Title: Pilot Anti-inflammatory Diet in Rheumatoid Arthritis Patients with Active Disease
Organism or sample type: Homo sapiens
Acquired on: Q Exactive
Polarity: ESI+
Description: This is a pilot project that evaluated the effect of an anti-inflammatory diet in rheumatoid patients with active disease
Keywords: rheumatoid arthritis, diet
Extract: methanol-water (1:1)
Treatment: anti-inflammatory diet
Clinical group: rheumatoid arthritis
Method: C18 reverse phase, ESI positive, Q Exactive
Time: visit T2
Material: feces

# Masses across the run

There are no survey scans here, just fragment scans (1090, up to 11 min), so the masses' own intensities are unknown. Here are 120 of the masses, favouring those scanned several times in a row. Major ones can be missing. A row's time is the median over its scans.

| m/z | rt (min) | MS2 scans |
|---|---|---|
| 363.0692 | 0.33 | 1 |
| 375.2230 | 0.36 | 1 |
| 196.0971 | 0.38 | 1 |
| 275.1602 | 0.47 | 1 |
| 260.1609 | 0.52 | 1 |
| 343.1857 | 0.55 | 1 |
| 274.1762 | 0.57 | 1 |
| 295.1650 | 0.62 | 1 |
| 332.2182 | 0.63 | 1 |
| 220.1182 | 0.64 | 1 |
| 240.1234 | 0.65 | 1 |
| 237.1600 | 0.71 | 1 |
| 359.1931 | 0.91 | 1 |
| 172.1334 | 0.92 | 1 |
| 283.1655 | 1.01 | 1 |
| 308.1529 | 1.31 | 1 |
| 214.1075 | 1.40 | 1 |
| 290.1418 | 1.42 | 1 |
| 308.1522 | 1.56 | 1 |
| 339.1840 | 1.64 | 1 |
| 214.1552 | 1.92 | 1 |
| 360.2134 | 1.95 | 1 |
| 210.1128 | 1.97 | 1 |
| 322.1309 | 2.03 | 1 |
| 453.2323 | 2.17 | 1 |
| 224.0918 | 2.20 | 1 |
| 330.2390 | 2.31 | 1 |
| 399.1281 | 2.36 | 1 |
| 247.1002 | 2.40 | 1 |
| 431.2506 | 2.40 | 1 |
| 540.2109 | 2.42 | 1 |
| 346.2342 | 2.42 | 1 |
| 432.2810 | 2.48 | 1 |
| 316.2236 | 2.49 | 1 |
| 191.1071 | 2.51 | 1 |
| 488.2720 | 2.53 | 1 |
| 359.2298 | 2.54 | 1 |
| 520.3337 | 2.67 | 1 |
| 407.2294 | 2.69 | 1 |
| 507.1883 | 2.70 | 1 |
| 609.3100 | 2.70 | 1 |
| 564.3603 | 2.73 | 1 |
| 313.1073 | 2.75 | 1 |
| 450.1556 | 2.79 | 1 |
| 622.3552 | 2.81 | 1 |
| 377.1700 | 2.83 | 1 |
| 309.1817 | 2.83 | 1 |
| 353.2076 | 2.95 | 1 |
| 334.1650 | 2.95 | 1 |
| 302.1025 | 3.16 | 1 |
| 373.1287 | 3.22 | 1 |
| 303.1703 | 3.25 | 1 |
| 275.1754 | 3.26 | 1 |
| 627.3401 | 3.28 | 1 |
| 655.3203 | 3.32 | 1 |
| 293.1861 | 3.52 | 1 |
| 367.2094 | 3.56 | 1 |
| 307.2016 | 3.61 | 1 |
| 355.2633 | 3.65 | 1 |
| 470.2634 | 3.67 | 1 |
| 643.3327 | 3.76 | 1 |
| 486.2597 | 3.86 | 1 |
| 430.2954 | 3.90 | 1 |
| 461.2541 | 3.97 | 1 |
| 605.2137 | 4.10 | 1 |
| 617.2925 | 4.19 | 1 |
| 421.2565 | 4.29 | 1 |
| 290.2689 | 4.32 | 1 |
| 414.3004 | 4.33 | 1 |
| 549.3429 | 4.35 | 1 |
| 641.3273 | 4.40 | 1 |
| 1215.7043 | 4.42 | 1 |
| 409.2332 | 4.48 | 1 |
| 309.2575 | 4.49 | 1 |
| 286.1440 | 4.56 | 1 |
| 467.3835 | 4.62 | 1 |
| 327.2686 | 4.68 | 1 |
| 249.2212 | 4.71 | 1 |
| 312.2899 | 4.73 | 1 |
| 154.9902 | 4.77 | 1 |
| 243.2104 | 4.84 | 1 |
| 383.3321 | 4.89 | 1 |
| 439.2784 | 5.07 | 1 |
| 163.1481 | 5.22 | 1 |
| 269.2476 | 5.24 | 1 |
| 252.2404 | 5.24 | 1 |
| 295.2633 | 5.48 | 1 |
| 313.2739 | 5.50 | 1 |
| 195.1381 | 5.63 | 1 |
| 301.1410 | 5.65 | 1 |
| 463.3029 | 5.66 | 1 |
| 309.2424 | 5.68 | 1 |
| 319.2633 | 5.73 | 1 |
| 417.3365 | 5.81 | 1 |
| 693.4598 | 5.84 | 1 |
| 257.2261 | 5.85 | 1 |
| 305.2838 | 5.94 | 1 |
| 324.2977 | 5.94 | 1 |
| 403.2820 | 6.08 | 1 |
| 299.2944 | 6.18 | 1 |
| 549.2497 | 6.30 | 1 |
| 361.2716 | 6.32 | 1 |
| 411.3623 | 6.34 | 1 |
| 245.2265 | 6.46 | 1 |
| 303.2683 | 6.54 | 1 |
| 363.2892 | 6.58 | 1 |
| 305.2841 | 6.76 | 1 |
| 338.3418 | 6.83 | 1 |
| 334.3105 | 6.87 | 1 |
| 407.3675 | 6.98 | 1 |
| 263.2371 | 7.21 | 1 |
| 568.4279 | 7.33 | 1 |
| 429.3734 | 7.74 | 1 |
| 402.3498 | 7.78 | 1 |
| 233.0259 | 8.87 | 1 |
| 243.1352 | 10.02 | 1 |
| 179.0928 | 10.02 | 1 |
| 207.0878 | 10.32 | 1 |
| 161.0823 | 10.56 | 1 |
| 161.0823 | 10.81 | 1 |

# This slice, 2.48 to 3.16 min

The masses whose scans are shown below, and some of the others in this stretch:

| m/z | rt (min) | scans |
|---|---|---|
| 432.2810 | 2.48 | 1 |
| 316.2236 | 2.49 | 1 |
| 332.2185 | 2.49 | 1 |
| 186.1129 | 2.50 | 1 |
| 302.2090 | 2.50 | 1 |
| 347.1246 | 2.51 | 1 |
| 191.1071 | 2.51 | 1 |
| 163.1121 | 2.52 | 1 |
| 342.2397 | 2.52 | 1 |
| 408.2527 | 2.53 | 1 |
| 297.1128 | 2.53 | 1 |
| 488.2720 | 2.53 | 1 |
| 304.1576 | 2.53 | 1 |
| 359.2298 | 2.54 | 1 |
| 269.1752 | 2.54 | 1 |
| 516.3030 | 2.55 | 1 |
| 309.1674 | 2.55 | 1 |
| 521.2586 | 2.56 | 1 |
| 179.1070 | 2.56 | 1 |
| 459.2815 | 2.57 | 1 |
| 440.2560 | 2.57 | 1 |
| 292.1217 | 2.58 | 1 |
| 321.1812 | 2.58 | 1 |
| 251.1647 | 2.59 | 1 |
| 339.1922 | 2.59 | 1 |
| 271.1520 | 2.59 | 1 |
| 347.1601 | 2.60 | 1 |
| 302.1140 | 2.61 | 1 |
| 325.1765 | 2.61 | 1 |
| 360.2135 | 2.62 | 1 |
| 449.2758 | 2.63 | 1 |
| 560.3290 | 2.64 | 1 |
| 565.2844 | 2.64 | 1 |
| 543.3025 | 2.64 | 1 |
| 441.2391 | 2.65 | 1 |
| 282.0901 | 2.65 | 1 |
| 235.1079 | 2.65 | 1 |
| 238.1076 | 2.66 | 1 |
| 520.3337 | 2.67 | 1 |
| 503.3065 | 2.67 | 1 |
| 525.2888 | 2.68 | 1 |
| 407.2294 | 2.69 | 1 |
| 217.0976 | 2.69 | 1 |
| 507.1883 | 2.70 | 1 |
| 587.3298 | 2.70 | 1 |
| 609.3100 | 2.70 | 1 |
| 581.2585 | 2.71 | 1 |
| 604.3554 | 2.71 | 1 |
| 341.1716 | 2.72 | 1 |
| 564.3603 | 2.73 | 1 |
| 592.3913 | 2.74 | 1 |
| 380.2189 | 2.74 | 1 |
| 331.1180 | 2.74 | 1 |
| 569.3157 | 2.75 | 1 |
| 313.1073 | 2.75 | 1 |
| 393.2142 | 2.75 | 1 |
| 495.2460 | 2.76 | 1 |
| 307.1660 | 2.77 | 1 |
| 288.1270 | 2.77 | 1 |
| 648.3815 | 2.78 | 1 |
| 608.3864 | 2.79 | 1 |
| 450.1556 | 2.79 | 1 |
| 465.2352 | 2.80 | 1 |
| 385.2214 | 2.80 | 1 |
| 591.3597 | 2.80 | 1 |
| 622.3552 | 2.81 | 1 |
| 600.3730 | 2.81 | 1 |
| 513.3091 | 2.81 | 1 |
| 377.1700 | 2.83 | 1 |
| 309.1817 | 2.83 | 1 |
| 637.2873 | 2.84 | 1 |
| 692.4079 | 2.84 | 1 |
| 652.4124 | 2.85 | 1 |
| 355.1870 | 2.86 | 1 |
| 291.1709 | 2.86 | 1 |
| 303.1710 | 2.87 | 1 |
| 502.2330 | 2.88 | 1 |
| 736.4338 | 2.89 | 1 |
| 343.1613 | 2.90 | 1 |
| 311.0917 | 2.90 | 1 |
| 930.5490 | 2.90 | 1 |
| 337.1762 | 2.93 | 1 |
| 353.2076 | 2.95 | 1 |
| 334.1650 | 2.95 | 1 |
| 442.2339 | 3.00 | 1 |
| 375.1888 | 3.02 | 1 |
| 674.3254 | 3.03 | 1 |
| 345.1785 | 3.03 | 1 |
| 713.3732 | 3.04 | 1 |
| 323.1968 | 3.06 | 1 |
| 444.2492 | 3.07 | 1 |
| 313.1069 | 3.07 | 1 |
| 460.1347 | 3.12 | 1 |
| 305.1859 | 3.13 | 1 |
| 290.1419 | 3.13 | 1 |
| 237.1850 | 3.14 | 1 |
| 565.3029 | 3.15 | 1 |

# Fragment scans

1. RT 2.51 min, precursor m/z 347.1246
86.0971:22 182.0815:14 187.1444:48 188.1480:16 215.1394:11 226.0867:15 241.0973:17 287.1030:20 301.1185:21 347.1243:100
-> Tentative composition C17H19N2O6+.
Peak formulas, by exact mass:
- 347.1243 = C17H19N2O6+ precursor
- 301.1185 = C16H17N2O4+ (loss of CH2O2)
- 287.1030 = C15H15N2O4+ (loss of C2H4O2)
- 241.0973 = C14H13N2O2+ (loss of C3H6O4)
- 226.0867 = C14H12NO2+ (loss of C3H7NO4)
- 182.0815 = C9H12NO3+ (loss of C8H7NO3)
- 86.0971 = C5H12N+

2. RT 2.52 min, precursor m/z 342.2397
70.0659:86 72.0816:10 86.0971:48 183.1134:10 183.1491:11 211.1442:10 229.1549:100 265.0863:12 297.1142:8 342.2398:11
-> [M+H]+ of diprotin A (C17H31N3O4); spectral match. N1(C(=O)C(N)C(C)CC)CCCC1C(=O)NC(C(=O)O)C(C)CC Stereochemistry is not determined. Class: Organic acids and derivatives > Carboxylic acids and derivatives.
Peak formulas, by exact mass:
- 342.2398 = C17H32N3O4+ precursor
- 229.1549 = C11H21N2O3+ (loss of C6H11NO)
- 211.1442 = C11H19N2O2+ (loss of C6H13NO2)
- 183.1491 = C10H19N2O+ (loss of C7H13NO3)
- 86.0971 = C5H12N+
- 72.0816 = C4H10N+
- 70.0659 = C4H8N+

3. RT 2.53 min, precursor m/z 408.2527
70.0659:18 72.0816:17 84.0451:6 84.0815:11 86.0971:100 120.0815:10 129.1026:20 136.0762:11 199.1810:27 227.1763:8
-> Small ions: 136.0762 C8H10NO+, 129.1026 C6H13N2O+, 120.0815 C8H10N+, 86.0971 C5H12N+, 84.0815 C5H10N+, 84.0451 C4H6NO+, 70.0659 C4H8N+. No formula scored well. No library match.

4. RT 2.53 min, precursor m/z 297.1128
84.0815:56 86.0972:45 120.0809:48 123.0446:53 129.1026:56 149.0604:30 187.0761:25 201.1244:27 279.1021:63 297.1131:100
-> Losses from the precursor: H2O to 279.1021. Small ions: 129.1026 C6H13N2O+, 123.0446 C7H7O2+, 120.0809 C8H10N+, 86.0972 C5H12N+, 84.0815 C5H10N+. Candidate ion formulas, none certain: C11H17N6O2S+ 0.14. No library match.

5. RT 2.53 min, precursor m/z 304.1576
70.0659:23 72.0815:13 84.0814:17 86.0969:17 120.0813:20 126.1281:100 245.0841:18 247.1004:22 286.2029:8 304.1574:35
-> Tentative composition C17H23ClN3+.
Peak formulas, by exact mass:
- 304.1574 = C17H23ClN3+ precursor
- 247.1004 = C14H16ClN2+ (loss of C3H7N)
- 245.0841 = C14H14ClN2+ (loss of C3H9N)
- 126.1281 = C8H16N+ (loss of C9H7ClN2)
- 120.0813 = C8H10N+ (loss of C9H13ClN2)
- 86.0969 = C5H12N+
- 84.0814 = C5H10N+
- 72.0815 = C4H10N+
- 70.0659 = C4H8N+

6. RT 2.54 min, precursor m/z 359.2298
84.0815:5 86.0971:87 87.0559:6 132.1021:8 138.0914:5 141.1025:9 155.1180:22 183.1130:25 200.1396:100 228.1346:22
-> [M+H]+ of C16H30N4O5; a weak lead is Asn-Leu-Ile, CCC(C)C(NC(=O)C(CC(C)C)NC(=O)C(N)CC(N)=O)C(=O)O or something close to it. Likely class: Polypeptides.
Peak formulas, by exact mass:
- 228.1346 = C10H18N3O3+ (loss of C6H13NO2)
- 200.1396 = C9H18N3O2+ (loss of C7H13NO3)
- 183.1130 = C9H15N2O2+ (loss of C7H16N2O3)
- 155.1180 = C8H15N2O+
- 141.1025 = C7H13N2O+
- 138.0914 = C8H12NO+
- 132.1021 = C6H14NO2+
- 87.0559 = C3H7N2O+
- 86.0971 = C5H12N+
- 84.0815 = C5H10N+

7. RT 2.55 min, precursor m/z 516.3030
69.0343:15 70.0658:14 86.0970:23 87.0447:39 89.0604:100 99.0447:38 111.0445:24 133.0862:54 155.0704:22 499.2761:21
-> Tentative composition C22H46NO12+.
Peak formulas, by exact mass:
- 499.2761 = C22H43O12+ (loss of NH3)
- 155.0704 = C8H11O3+
- 133.0862 = C6H13O3+
- 111.0445 = C6H7O2+
- 99.0447 = C5H7O2+
- 89.0604 = C4H9O2+
- 87.0447 = C4H7O2+
- 69.0343 = C4H5O+

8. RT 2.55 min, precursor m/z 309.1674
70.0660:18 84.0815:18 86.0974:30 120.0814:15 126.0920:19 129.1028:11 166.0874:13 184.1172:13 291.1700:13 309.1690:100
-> Small ions: 129.1028 C6H13N2O+, 126.0920 C7H12NO+, 120.0814 C8H10N+, 84.0815 C5H10N+. No formula scored well. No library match.

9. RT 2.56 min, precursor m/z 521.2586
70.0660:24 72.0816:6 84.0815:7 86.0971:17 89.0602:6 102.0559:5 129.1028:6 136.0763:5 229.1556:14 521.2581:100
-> Tentative composition C23H38N4NaO8+. Another ion of the same compound would help confirm this.
Peak formulas, by exact mass:
- 521.2581 = C23H38N4NaO8+ precursor
- 229.1556 = C11H21N2O3+
- 136.0763 = C8H10NO+
- 129.1028 = C6H13N2O+
- 102.0559 = C4H8NO2+
- 89.0602 = C4H9O2+
- 86.0971 = C5H12N+
- 84.0815 = C5H10N+
- 72.0816 = C4H10N+
- 70.0660 = C4H8N+

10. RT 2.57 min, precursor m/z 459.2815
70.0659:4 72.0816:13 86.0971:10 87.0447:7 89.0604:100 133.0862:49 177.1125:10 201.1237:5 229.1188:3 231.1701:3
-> Small ions: 133.0862 C6H13O3+, 89.0604 C4H9O2+, 87.0447 C4H7O2+, 86.0971 C5H12N+. Candidate ion formulas, none certain: C21H39N4O7+ 0.09. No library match.

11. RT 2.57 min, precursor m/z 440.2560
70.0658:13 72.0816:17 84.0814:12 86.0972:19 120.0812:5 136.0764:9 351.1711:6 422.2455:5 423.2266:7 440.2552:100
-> Tentative composition C25H34N3O4+.
Peak formulas, by exact mass:
- 440.2552 = C25H34N3O4+ precursor
- 422.2455 = C25H32N3O3+ (loss of H2O)
- 351.1711 = C21H23N2O3+ (loss of C4H11NO)
- 136.0764 = C8H10NO+
- 120.0812 = C8H10N+
- 86.0972 = C5H12N+
- 84.0814 = C5H10N+
- 72.0816 = C4H10N+
- 70.0658 = C4H8N+

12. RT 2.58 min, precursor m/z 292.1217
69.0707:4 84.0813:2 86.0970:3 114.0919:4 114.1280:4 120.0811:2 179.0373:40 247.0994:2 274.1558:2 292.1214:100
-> Likely formula C15H18ClN3O ([M+H]+, ion C15H19ClN3O+).
Peak formulas, by exact mass:
- 292.1214 = C15H19ClN3O+ precursor
- 247.0994 = C14H16ClN2+ (loss of CH3NO)
- 179.0373 = C9H8ClN2+ (loss of C6H11NO)
- 120.0811 = C8H10N+ (loss of C7H9ClN2O)
- 114.1280 = C7H16N+ (loss of C8H3ClN2O)
- 114.0919 = C6H12NO+ (loss of C9H7ClN2)
- 86.0970 = C5H12N+
- 84.0813 = C5H10N+
- 69.0707 = C5H9+
Structure candidates for C15H18ClN3O [M+H]+, most likely first:
- CC(CCCNC=O)Nc1ccnc2cc(Cl)ccc12 (in silico): 14%
- none of these: 86%

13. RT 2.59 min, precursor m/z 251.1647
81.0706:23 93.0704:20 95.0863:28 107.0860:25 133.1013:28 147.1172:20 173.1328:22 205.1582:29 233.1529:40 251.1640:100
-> Small ions: 173.1328 C13H17+, 147.1172 C11H15+, 133.1013 C10H13+, 107.0860 C8H11+, 95.0863 C7H11+, 93.0704 C7H9+, 81.0706 C6H9+. No formula scored well. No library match.

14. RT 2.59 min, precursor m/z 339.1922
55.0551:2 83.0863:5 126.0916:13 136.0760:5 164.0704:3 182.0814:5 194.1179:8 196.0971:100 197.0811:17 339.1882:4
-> Tentative composition C17H27N2O5+. Another ion of the same compound would help confirm this.
Peak formulas, by exact mass:
- 197.0811 = C10H13O4+ (loss of C7H14N2O)
- 196.0971 = C10H14NO3+ (loss of C7H13NO2)
- 194.1179 = C11H16NO2+ (loss of C6H11NO3)
- 182.0814 = C9H12NO3+ (loss of C8H15NO2)
- 136.0760 = C8H10NO+
- 126.0916 = C7H12NO+
- 83.0863 = C6H11+

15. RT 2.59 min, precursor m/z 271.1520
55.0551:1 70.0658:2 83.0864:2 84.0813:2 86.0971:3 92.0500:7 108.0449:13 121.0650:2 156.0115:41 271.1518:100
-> Small ions: 108.0449 C6H6NO+, 92.0500 C6H6N+, 86.0971 C5H12N+, 84.0813 C5H10N+, 70.0658 C4H8N+. No formula scored well. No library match.

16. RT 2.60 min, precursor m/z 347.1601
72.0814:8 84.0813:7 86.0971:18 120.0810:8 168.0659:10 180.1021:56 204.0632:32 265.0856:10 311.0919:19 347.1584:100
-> Small ions: 168.0659 C8H10NO3+, 120.0810 C8H10N+, 86.0971 C5H12N+, 84.0813 C5H10N+, 72.0814 C4H10N+. No formula scored well. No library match.

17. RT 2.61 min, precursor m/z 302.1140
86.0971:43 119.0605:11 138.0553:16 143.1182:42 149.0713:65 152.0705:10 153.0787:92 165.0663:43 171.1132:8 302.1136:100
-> [M+H]+ of C15H15N3O4; best candidate, uncertain: Cc1ncc(CO)c(C=NNc2ccc(C(=O)O)cc2)c1O.
Peak formulas, by exact mass:
- 302.1136 = C15H16N3O4+ precursor
- 165.0663 = C8H9N2O2+ (loss of C7H7NO2)
- 153.0787 = C8H11NO2+•
- 152.0705 = C8H10NO2+ (loss of C7H6N2O2)
- 149.0713 = C8H9N2O+ (loss of C7H7NO3)
- 138.0553 = C7H8NO2+ (loss of C8H8N2O2)
- 119.0605 = C7H7N2+ (loss of C8H9NO4)
Structure candidates for C15H15N3O4 [M+H]+, most likely first:
- Cc1ncc(CO)c(C=NNc2ccc(C(=O)O)cc2)c1O: 52%
- Cc1ncc(CO)c(C=NN=Cc2ccc(O)c(O)c2)c1O: 8%
- none of these: 40%

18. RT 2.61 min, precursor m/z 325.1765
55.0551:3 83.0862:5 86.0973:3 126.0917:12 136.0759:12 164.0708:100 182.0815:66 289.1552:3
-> Tentative composition C16H25N2O5+. This spectrum alone may not be enough to confirm it.
Peak formulas, by exact mass:
- 182.0815 = C9H12NO3+ (loss of C7H13NO2)
- 164.0708 = C9H10NO2+ (loss of C7H15NO3)
- 136.0759 = C8H10NO+ (loss of C8H15NO4)
- 126.0917 = C7H12NO+ (loss of C9H13NO4)
- 83.0862 = C6H11+

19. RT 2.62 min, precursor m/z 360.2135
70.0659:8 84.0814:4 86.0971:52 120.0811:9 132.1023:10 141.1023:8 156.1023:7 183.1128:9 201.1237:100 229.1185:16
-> [M+H]+ of C16H29N3O6; a weak lead is Asp-Ile-Ile, CCC(C)C(NC(=O)C(NC(=O)C(N)CC(=O)O)C(C)CC)C(=O)O or something close to it.
Peak formulas, by exact mass:
- 229.1185 = C10H17N2O4+ (loss of C6H13NO2)
- 201.1237 = C9H17N2O3+ (loss of C7H13NO3)
- 183.1128 = C9H15N2O2+ (loss of C7H15NO4)
- 156.1023 = C8H14NO2+
- 141.1023 = C7H13N2O+
- 132.1023 = C6H14NO2+
- 120.0811 = C8H10N+
- 86.0971 = C5H12N+
- 84.0814 = C5H10N+
- 70.0659 = C4H8N+

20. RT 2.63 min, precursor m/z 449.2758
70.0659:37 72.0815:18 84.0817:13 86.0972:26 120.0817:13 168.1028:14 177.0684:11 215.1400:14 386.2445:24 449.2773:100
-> Tentative composition C23H37N4O5+. This spectrum alone may not be enough to confirm it.
Peak formulas, by exact mass:
- 449.2773 = C23H37N4O5+ precursor
- 386.2445 = C22H32N3O3+ (loss of CH5NO2)
- 215.1400 = C10H19N2O3+
- 168.1028 = C9H14NO2+
- 120.0817 = C8H10N+
- 86.0972 = C5H12N+
- 84.0817 = C5H10N+
- 72.0815 = C4H10N+
- 70.0659 = C4H8N+

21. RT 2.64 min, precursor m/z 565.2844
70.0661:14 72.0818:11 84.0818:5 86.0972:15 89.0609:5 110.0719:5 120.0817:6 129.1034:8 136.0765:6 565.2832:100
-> Small ions: 136.0765 C8H10NO+, 110.0719 C5H8N3+, 86.0972 C5H12N+. No formula scored well. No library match.

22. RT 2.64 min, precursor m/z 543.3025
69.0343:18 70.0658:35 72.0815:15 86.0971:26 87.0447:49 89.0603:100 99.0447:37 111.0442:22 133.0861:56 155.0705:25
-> Small ions: 155.0705 C8H11O3+, 133.0861 C6H13O3+, 111.0442 C6H7O2+, 99.0447 C5H7O2+, 89.0603 C4H9O2+, 87.0447 C4H7O2+, 86.0971 C5H12N+, 72.0815 C4H10N+, 70.0658 C4H8N+. Candidate ion formulas, none certain: C25H43N4O9+ 0.15. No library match.

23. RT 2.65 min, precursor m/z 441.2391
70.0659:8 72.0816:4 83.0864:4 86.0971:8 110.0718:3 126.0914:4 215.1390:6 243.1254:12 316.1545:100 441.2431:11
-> Small ions: 86.0971 C5H12N+. Candidate ion formulas, none certain: C25H33N2O5+ 0.41. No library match.

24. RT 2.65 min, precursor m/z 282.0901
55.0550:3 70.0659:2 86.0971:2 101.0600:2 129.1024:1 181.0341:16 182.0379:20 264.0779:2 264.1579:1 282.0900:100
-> Small ions: 129.1024 C6H13N2O+, 101.0600 C5H9O2+, 86.0971 C5H12N+, 70.0659 C4H8N+. No formula scored well. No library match.

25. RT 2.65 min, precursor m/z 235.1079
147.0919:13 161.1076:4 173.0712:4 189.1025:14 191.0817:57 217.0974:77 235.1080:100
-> [M+H]+ of C12H14N2O3; best candidate, uncertain: 4-(2-hydroxyethyl)-6,7-dimethyl-1H-quinoxaline-2,3-dione, Cc1cc2[nH]c(=O)c(=O)n(CCO)c2cc1C.
Peak formulas, by exact mass:
- 235.1080 = C12H15N2O3+ precursor
- 217.0974 = C12H13N2O2+ (loss of H2O)
- 191.0817 = C10H11N2O2+ (loss of C2H4O)
- 189.1025 = C11H13N2O+ (loss of CH2O2)
- 173.0712 = C10H9N2O+ (loss of C2H6O2)
- 161.1076 = C10H13N2+ (loss of C2H2O3)
- 147.0919 = C9H11N2+ (loss of C3H4O3)
Structure candidates for C12H14N2O3 [M+H]+, most likely first:
- 4-(2-hydroxyethyl)-6,7-dimethyl-1H-quinoxaline-2,3-dione, Cc1cc2[nH]c(=O)c(=O)n(CCO)c2cc1C: 56%
- none of these: 44%

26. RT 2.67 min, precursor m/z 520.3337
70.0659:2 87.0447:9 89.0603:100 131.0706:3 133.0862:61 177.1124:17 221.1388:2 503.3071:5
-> Neutral formula C22H46O12 ([M+NH4]+); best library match undecaethylene glycol, SMILES OCCOCCOCCOCCOCCOCCOCCOCCOCCOCCOCCO. Compound class: Organic oxygen compounds / Organooxygen compounds.
Peak formulas, by exact mass:
- 503.3071 = C22H47O12+ (loss of NH3)
- 221.1388 = C10H21O5+ (*CCOCCOCCOCCOCCO)
- 177.1124 = C8H17O4+ (*CCOCCOCCOCCO)
- 133.0862 = C6H13O3+ (*CCOCCOCCO)
- 131.0706 = C6H11O3+
- 89.0603 = C4H9O2+ (*CCOCCO)
- 87.0447 = C4H7O2+

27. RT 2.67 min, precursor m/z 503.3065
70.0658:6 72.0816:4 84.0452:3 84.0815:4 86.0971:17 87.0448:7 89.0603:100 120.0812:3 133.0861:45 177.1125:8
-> Appears at about the same time as scan 26, and the two masses fit one molecule, C22H46O12, as [M+NH4]+ there and [M+H]+ here. Without that clue: Small ions: 133.0861 C6H13O3+, 89.0603 C4H9O2+, 87.0448 C4H7O2+, 86.0971 C5H12N+, 70.0658 C4H8N+. No formula scored well. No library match.

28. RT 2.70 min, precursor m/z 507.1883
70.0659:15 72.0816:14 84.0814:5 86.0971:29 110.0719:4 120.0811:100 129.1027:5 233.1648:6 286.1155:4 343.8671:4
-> Tentative composition C21H32N4NaO7S+. Another ion of the same compound would help confirm this.
Peak formulas, by exact mass:
- 233.1648 = C14H21N2O+
- 129.1027 = C6H13N2O+
- 120.0811 = C8H10N+
- 86.0971 = C5H12N+
- 84.0814 = C5H10N+
- 72.0816 = C4H10N+
- 70.0659 = C4H8N+

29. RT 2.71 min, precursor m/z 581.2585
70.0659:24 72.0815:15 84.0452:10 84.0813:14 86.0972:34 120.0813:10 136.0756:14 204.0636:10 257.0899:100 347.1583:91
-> Ion C29H32F3N8O2+; neutral C29H31F3N8O2, RDBE 17; structure open.
Peak formulas, by exact mass:
- 347.1583 = C19H21F2N2O2+
- 136.0756 = C8H10NO+
- 86.0972 = C5H12N+
- 84.0813 = C5H10N+
- 84.0452 = C4H6NO+
- 72.0815 = C4H10N+
- 70.0659 = C4H8N+

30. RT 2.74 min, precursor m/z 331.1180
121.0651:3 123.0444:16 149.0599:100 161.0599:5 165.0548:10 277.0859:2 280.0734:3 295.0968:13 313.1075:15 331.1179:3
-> Likely formula C18H18O6 ([M+H]+, ion C18H19O6+). Likely class: Furanoid lignans.
Peak formulas, by exact mass:
- 331.1179 = C18H19O6+ precursor
- 313.1075 = C18H17O5+ (loss of H2O)
- 295.0968 = C18H15O4+ (loss of 2 H2O)
- 165.0548 = C9H9O3+ (loss of C9H10O3)
- 161.0599 = C10H9O2+ (loss of C8H10O4)
- 149.0599 = C9H9O2+ (loss of C9H10O4)
- 123.0444 = C7H7O2+
Structure candidates for C18H18O6 [M+H]+, most likely first:
- 3,4-bis[(3,4-dihydroxyphenyl)methyl]oxolan-2-one, O=C1OCC(Cc2ccc(O)c(O)c2)C1Cc1ccc(O)c(O)c1: 13%
- O=C1OCC(Cc2cc(O)cc(O)c2)C1Cc1cc(O)cc(O)c1 (in silico): 6%
- none of these: 81%

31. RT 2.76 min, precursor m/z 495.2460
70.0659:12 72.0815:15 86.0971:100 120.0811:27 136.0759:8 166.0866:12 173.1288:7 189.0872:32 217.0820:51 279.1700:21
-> Likely formula C23H34N4O8 ([M+H]+, ion C23H35N4O8+). Likely class: Polypeptides.
Peak formulas, by exact mass:
- 217.0820 = C8H13N2O5+
- 189.0872 = C7H13N2O4+
- 173.1288 = C8H17N2O2+
- 166.0866 = C9H12NO2+
- 136.0759 = C8H10NO+
- 120.0811 = C8H10N+
- 86.0971 = C5H12N+
- 72.0815 = C4H10N+
- 70.0659 = C4H8N+

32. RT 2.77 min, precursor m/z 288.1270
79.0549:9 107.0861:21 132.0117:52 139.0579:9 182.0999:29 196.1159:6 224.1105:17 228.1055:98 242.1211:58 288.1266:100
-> Likely formula C13H21NO4S ([M+H]+, ion C13H22NO4S+). Likely class: Carboxylic acids and derivatives.
Peak formulas, by exact mass:
- 288.1266 = C13H22NO4S+ precursor
- 242.1211 = C12H20NO2S+ (loss of CH2O2)
- 228.1055 = C11H18NO2S+ (loss of C2H4O2)
- 224.1105 = C12H18NOS+ (loss of CH2O2 + H2O)
- 196.1159 = C11H18NS+ (loss of C2H4O4)
- 182.0999 = C10H16NS+ (loss of C3H6O4)
- 139.0579 = C8H11S+ (loss of C5H11NO4)
- 132.0117 = C4H6NO2S+ (loss of C9H16O2)
- 107.0861 = C8H11+ (loss of C5H11NO4S)
- 79.0549 = C6H7+

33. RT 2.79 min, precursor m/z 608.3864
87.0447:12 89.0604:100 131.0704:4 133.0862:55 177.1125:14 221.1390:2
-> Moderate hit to HO-PEG13-OH, OCCOCCOCCOCCOCCOCCOCCOCCOCCOCCOCCOCCOCCO; C26H54O14 as [M+NH4]+. The formula is firmer than the structure.
Peak formulas, by exact mass:
- 221.1390 = C10H21O5+
- 177.1125 = C8H17O4+
- 133.0862 = C6H13O3+
- 89.0604 = C4H9O2+
- 87.0447 = C4H7O2+

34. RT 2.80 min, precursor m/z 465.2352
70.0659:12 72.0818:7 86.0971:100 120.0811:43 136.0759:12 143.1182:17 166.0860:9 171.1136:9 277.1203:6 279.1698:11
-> Likely formula C22H32N4O7 ([M+H]+, ion C22H33N4O7+). Likely class: Polypeptides.
Peak formulas, by exact mass:
- 171.1136 = C8H15N2O2+
- 166.0860 = C9H12NO2+
- 143.1182 = C7H15N2O+
- 136.0759 = C8H10NO+
- 120.0811 = C8H10N+
- 86.0971 = C5H12N+
- 72.0818 = C4H10N+
- 70.0659 = C4H8N+

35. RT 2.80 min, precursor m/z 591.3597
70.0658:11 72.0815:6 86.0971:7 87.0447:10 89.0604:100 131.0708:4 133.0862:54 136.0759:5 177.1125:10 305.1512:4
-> Appears at about the same time as scan 33, and together they fit one molecule, C26H54O14, as [M+NH4]+ there and [M+H]+ here. Going by this scan only: Small ions: 133.0862 C6H13O3+, 89.0604 C4H9O2+, 87.0447 C4H7O2+, 86.0971 C5H12N+, 72.0815 C4H10N+, 70.0658 C4H8N+. No formula scored well. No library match.

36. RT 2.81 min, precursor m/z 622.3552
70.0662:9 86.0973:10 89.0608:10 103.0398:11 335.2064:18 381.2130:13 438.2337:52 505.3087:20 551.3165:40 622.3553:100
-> Likely formula C27H49N7O8 ([M+Na]+, ion C27H49N7NaO8+). Another ion of the same compound would help confirm this.
Peak formulas, by exact mass:
- 622.3553 = C27H49N7NaO8+ precursor
- 551.3165 = C24H44N6NaO7+ (loss of C3H5NO)
- 438.2337 = C18H33N5NaO6+ (loss of C9H16N2O2)
- 103.0398 = C4H7O3+
- 86.0973 = C5H12N+
- 70.0662 = C4H8N+

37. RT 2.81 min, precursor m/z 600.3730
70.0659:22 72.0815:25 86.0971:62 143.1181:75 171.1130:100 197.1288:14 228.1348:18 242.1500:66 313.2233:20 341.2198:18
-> Elutes with scan 36, and together they fit one molecule, C27H49N7O8, as [M+Na]+ there and [M+H]+ here. The ion is then C27H50N7O8+.
Peak formulas, by exact mass:
- 341.2198 = C16H29N4O4+
- 313.2233 = C15H29N4O3+
- 242.1500 = C11H20N3O3+
- 228.1348 = C10H18N3O3+
- 197.1288 = C10H17N2O2+
- 171.1130 = C8H15N2O2+
- 143.1181 = C7H15N2O+
- 86.0971 = C5H12N+
- 72.0815 = C4H10N+
- 70.0659 = C4H8N+

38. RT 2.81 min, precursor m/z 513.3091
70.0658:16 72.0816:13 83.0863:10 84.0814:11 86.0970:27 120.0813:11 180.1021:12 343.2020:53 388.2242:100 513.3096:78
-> Tentative composition C28H41N4O5+. This scan alone may not settle the call.
Peak formulas, by exact mass:
- 513.3096 = C28H41N4O5+ precursor
- 388.2242 = C21H30N3O4+ (loss of C7H11NO)
- 343.2020 = C20H27N2O3+ (loss of C8H14N2O2)
- 180.1021 = C10H14NO2+
- 120.0813 = C8H10N+
- 86.0970 = C5H12N+
- 84.0814 = C5H10N+
- 83.0863 = C6H11+
- 72.0816 = C4H10N+
- 70.0658 = C4H8N+

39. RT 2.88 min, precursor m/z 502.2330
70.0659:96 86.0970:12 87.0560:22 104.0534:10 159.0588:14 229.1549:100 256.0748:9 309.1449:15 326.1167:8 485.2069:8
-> Likely formula C21H35N5O7S ([M+H]+, ion C21H36N5O7S+). Likely class: Polypeptides.
Peak formulas, by exact mass:
- 485.2069 = C21H33N4O7S+ (loss of NH3)
- 326.1167 = C14H20N3O4S+ (loss of C7H16N2O3)
- 309.1449 = C15H21N2O5+ (loss of C6H15N3O2S)
- 229.1549 = C11H21N2O3+
- 159.0588 = C6H11N2OS+
- 104.0534 = C4H10NS+
- 87.0560 = C3H7N2O+
- 86.0970 = C5H12N+
- 70.0659 = C4H8N+

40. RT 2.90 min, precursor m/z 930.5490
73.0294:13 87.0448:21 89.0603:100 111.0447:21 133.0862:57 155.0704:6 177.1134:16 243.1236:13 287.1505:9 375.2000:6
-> Tentative composition C42H76N9O14+. Another ion of the same compound would help confirm this.
Peak formulas, by exact mass:
- 375.2000 = C14H27N6O6+
- 243.1236 = C12H19O5+
- 155.0704 = C8H11O3+
- 133.0862 = C6H13O3+
- 111.0447 = C6H7O2+
- 89.0603 = C4H9O2+
- 87.0448 = C4H7O2+
- 73.0294 = C3H5O2+

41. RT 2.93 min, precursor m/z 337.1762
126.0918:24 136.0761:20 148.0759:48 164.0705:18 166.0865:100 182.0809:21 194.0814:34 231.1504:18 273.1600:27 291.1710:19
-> Likely formula C17H24N2O5 ([M+H]+, ion C17H25N2O5+).
Peak formulas, by exact mass:
- 291.1710 = C16H23N2O3+ (loss of CH2O2)
- 273.1600 = C16H21N2O2+ (loss of CH2O2 + H2O)
- 231.1504 = C14H19N2O+ (loss of C3H6O4)
- 194.0814 = C10H12NO3+ (loss of C7H13NO2)
- 182.0809 = C9H12NO3+ (loss of C8H13NO2)
- 166.0865 = C9H12NO2+ (loss of C8H13NO3)
- 164.0705 = C9H10NO2+ (loss of C8H15NO3)
- 148.0759 = C9H10NO+ (loss of C8H15NO4)
- 136.0761 = C8H10NO+
- 126.0918 = C7H12NO+

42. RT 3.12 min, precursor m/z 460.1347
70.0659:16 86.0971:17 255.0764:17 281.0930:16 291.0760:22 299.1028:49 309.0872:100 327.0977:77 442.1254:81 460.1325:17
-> Likely formula C21H21N3O9 ([M+H]+, ion C21H22N3O9+). Likely class: Carboxylic acids and derivatives.
Peak formulas, by exact mass:
- 460.1325 = C21H22N3O9+ precursor
- 442.1254 = C21H20N3O8+ (loss of H2O)
- 327.0977 = C17H15N2O5+ (loss of C4H7NO4)
- 309.0872 = C17H13N2O4+ (loss of C4H9NO5)
- 299.1028 = C16H15N2O4+ (loss of C5H7NO5)
- 281.0930 = C16H13N2O3+ (loss of C5H9NO6)
- 255.0764 = C14H11N2O3+
- 86.0971 = C5H12N+
- 70.0659 = C4H8N+

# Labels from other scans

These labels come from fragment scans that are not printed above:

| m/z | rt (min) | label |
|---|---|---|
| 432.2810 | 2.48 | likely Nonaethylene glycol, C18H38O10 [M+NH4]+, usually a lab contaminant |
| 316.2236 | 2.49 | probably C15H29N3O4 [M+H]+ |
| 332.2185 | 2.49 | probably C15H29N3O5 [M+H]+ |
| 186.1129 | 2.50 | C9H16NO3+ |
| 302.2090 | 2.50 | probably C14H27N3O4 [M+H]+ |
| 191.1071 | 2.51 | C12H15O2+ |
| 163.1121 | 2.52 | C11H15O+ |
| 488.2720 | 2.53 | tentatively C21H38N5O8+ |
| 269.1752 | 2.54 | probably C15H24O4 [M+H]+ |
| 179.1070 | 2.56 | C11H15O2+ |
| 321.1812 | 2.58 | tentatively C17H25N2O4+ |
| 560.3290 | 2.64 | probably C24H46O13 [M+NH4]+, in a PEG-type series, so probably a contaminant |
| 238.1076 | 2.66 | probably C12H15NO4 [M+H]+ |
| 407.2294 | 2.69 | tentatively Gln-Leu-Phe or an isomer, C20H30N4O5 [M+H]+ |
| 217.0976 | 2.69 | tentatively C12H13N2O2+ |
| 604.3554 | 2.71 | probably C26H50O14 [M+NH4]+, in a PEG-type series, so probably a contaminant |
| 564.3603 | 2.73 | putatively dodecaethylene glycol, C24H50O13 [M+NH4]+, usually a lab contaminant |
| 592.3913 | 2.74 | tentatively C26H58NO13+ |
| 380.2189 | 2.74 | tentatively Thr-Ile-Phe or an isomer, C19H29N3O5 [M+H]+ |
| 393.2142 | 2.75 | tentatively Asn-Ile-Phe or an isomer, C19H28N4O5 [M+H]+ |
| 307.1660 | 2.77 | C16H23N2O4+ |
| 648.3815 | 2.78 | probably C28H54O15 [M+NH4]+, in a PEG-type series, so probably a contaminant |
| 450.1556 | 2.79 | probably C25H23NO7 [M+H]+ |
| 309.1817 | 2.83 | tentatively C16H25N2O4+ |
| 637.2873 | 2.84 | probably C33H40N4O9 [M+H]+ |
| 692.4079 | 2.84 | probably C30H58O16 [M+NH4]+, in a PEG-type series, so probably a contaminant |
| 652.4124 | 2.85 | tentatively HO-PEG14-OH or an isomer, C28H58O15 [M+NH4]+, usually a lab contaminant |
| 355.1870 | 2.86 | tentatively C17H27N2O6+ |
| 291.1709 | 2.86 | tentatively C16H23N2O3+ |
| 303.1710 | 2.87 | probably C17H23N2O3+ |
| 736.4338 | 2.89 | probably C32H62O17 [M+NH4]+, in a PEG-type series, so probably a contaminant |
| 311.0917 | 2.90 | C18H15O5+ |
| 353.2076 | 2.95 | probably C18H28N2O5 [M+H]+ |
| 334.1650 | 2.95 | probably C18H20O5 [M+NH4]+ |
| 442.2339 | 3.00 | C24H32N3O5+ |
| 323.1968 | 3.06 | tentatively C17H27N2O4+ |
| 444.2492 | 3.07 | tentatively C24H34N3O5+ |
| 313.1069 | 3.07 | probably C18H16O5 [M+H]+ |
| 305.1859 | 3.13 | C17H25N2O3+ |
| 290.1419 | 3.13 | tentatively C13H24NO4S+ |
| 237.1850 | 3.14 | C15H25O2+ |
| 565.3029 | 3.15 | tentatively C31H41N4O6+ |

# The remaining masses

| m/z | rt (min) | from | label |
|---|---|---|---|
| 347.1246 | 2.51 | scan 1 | tentatively C17H19N2O6+ |
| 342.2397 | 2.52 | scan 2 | putatively diprotin A or an isomer, C17H31N3O4 [M+H]+ |
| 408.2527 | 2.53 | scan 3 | unlabelled |
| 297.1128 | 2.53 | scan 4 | unlabelled |
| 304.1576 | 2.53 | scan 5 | tentatively C17H23ClN3+ |
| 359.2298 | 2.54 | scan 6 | tentatively Asn-Leu-Ile or an isomer, C16H30N4O5 [M+H]+ |
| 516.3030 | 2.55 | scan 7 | tentatively C22H46NO12+, in a PEG-type series, so probably a contaminant |
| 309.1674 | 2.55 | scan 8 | unlabelled |
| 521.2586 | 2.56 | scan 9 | tentatively C23H38N4NaO8+ |
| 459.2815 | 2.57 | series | likely an ethoxylated polymer, in a series with steps of C2H4O |
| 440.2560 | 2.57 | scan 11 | tentatively C25H34N3O4+ |
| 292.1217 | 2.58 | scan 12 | probably C15H18ClN3O [M+H]+ |
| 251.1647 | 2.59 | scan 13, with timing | probably [M+H-H2O]+ of the molecule that gives 269.1752 (C15H24O4) |
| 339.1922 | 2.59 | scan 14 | tentatively C17H27N2O5+ |
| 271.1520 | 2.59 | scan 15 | unlabelled |
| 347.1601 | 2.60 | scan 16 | unlabelled |
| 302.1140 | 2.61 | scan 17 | tentatively Cc1ncc(CO)c(C=NNc2ccc(C(=O)O)cc2)c1O, C15H15N3O4 [M+H]+ |
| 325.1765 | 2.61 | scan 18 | tentatively C16H25N2O5+ |
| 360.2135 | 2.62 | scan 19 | tentatively Asp-Ile-Ile or an isomer, C16H29N3O6 [M+H]+ |
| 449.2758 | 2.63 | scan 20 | tentatively C23H37N4O5+ |
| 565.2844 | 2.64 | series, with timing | probably [M+Na]+ of the molecule that gives 560.3290 (C24H46O13), in a PEG-type series, so probably a contaminant |
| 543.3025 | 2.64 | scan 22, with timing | probably [M+H]+ of the molecule that gives 560.3290 (C24H46O13), in a PEG-type series, so probably a contaminant |
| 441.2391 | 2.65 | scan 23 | unlabelled |
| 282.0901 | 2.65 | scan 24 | unlabelled |
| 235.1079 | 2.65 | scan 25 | tentatively 4-(2-hydroxyethyl)-6,7-dimethyl-1H-quinoxaline-2,3-dione, C12H14N2O3 [M+H]+ |
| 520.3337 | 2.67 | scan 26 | putatively undecaethylene glycol, C22H46O12 [M+NH4]+, usually a lab contaminant |
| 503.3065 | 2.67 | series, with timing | probably [M+H]+ of the molecule that gives 520.3337 (putatively undecaethylene glycol), usually a lab contaminant |
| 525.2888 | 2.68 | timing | probably [M+Na]+ of the molecule that gives 520.3337 (putatively undecaethylene glycol), usually a lab contaminant |
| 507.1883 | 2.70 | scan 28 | tentatively C21H32N4NaO7S+ |
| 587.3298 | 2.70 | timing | probably [M+H]+ of the molecule that gives 604.3554 (C26H50O14), in a PEG-type series, so probably a contaminant |
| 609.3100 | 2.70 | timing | probably [M+Na]+ of the molecule that gives 604.3554 (C26H50O14), in a PEG-type series, so probably a contaminant |
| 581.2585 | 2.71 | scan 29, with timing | C29H32F3N8O2+, though it may just be [M+K]+ of the molecule that gives 560.3290 (C24H46O13) |
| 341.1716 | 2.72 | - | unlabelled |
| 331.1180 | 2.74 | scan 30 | probably C18H18O6 [M+H]+ |
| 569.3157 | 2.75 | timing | probably [M+Na]+ of the molecule that gives 564.3603 (putatively dodecaethylene glycol), usually a lab contaminant |
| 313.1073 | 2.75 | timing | probably [M+H-H2O]+ of the molecule that gives 331.1180 (C18H18O6) |
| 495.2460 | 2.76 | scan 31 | probably C23H34N4O8 [M+H]+ |
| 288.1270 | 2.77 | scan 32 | probably C13H21NO4S [M+H]+ |
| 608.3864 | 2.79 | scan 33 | tentatively HO-PEG13-OH or an isomer, C26H54O14 [M+NH4]+, usually a lab contaminant |
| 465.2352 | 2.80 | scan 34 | probably C22H32N4O7 [M+H]+ |
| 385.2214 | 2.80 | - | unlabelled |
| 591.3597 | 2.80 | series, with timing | probably [M+H]+ of the molecule that gives 608.3864 (tentatively HO-PEG13-OH or an isomer), usually a lab contaminant |
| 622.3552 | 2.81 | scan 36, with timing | probably [M+Na]+ of the molecule that gives 600.3730 (C27H49N7O8) |
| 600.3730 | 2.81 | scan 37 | probably C27H49N7O8 [M+H]+ |
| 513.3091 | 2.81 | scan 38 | tentatively C28H41N4O5+ |
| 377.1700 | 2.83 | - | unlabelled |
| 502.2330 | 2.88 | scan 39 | probably C21H35N5O7S [M+H]+ |
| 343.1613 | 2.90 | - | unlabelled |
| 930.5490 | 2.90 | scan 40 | tentatively C42H76N9O14+ |
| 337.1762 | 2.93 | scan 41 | probably C17H24N2O5 [M+H]+ |
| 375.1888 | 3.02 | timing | probably [M+Na]+ of the molecule that gives 353.2076 (C18H28N2O5) |
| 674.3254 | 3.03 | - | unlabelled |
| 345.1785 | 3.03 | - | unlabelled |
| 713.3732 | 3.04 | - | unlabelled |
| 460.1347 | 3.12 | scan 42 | probably C21H21N3O9 [M+H]+ |

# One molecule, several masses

- At 2.54 min, 2 masses probably come from one molecule, C15H24O4: 269.1752 [M+H]+ and 251.1647 [M+H-H2O]+.
- At 2.64 min, 3 masses probably come from one molecule, C24H46O13, in a PEG-type series, so probably a contaminant: 560.3290 [M+NH4]+, 543.3025 [M+H]+ and 565.2844 [M+Na]+.
- At 2.67 min, 3 masses probably come from one molecule, putatively undecaethylene glycol (C22H46O12), usually a lab contaminant: 520.3337 [M+NH4]+, 503.3065 [M+H]+ and 525.2888 [M+Na]+.
- At 2.71 min, 3 masses probably come from one molecule, C26H50O14, in a PEG-type series, so probably a contaminant: 604.3554 [M+NH4]+, 587.3298 [M+H]+ and 609.3100 [M+Na]+.
- At 2.73 min, 2 masses probably come from one molecule, putatively dodecaethylene glycol (C24H50O13), usually a lab contaminant: 564.3603 [M+NH4]+ and 569.3157 [M+Na]+.
- At 2.74 min, 2 masses probably come from one molecule, C18H18O6: 331.1180 [M+H]+ and 313.1073 [M+H-H2O]+.
- At 2.79 min, 2 masses probably come from one molecule, tentatively HO-PEG13-OH or an isomer (C26H54O14), usually a lab contaminant: 608.3864 [M+NH4]+ and 591.3597 [M+H]+.
- At 2.81 min, 2 masses probably come from one molecule, C27H49N7O8: 600.3730 [M+H]+ and 622.3552 [M+Na]+.
- At 2.95 min, 2 masses probably come from one molecule, C18H28N2O5: 353.2076 [M+H]+ and 375.1888 [M+Na]+.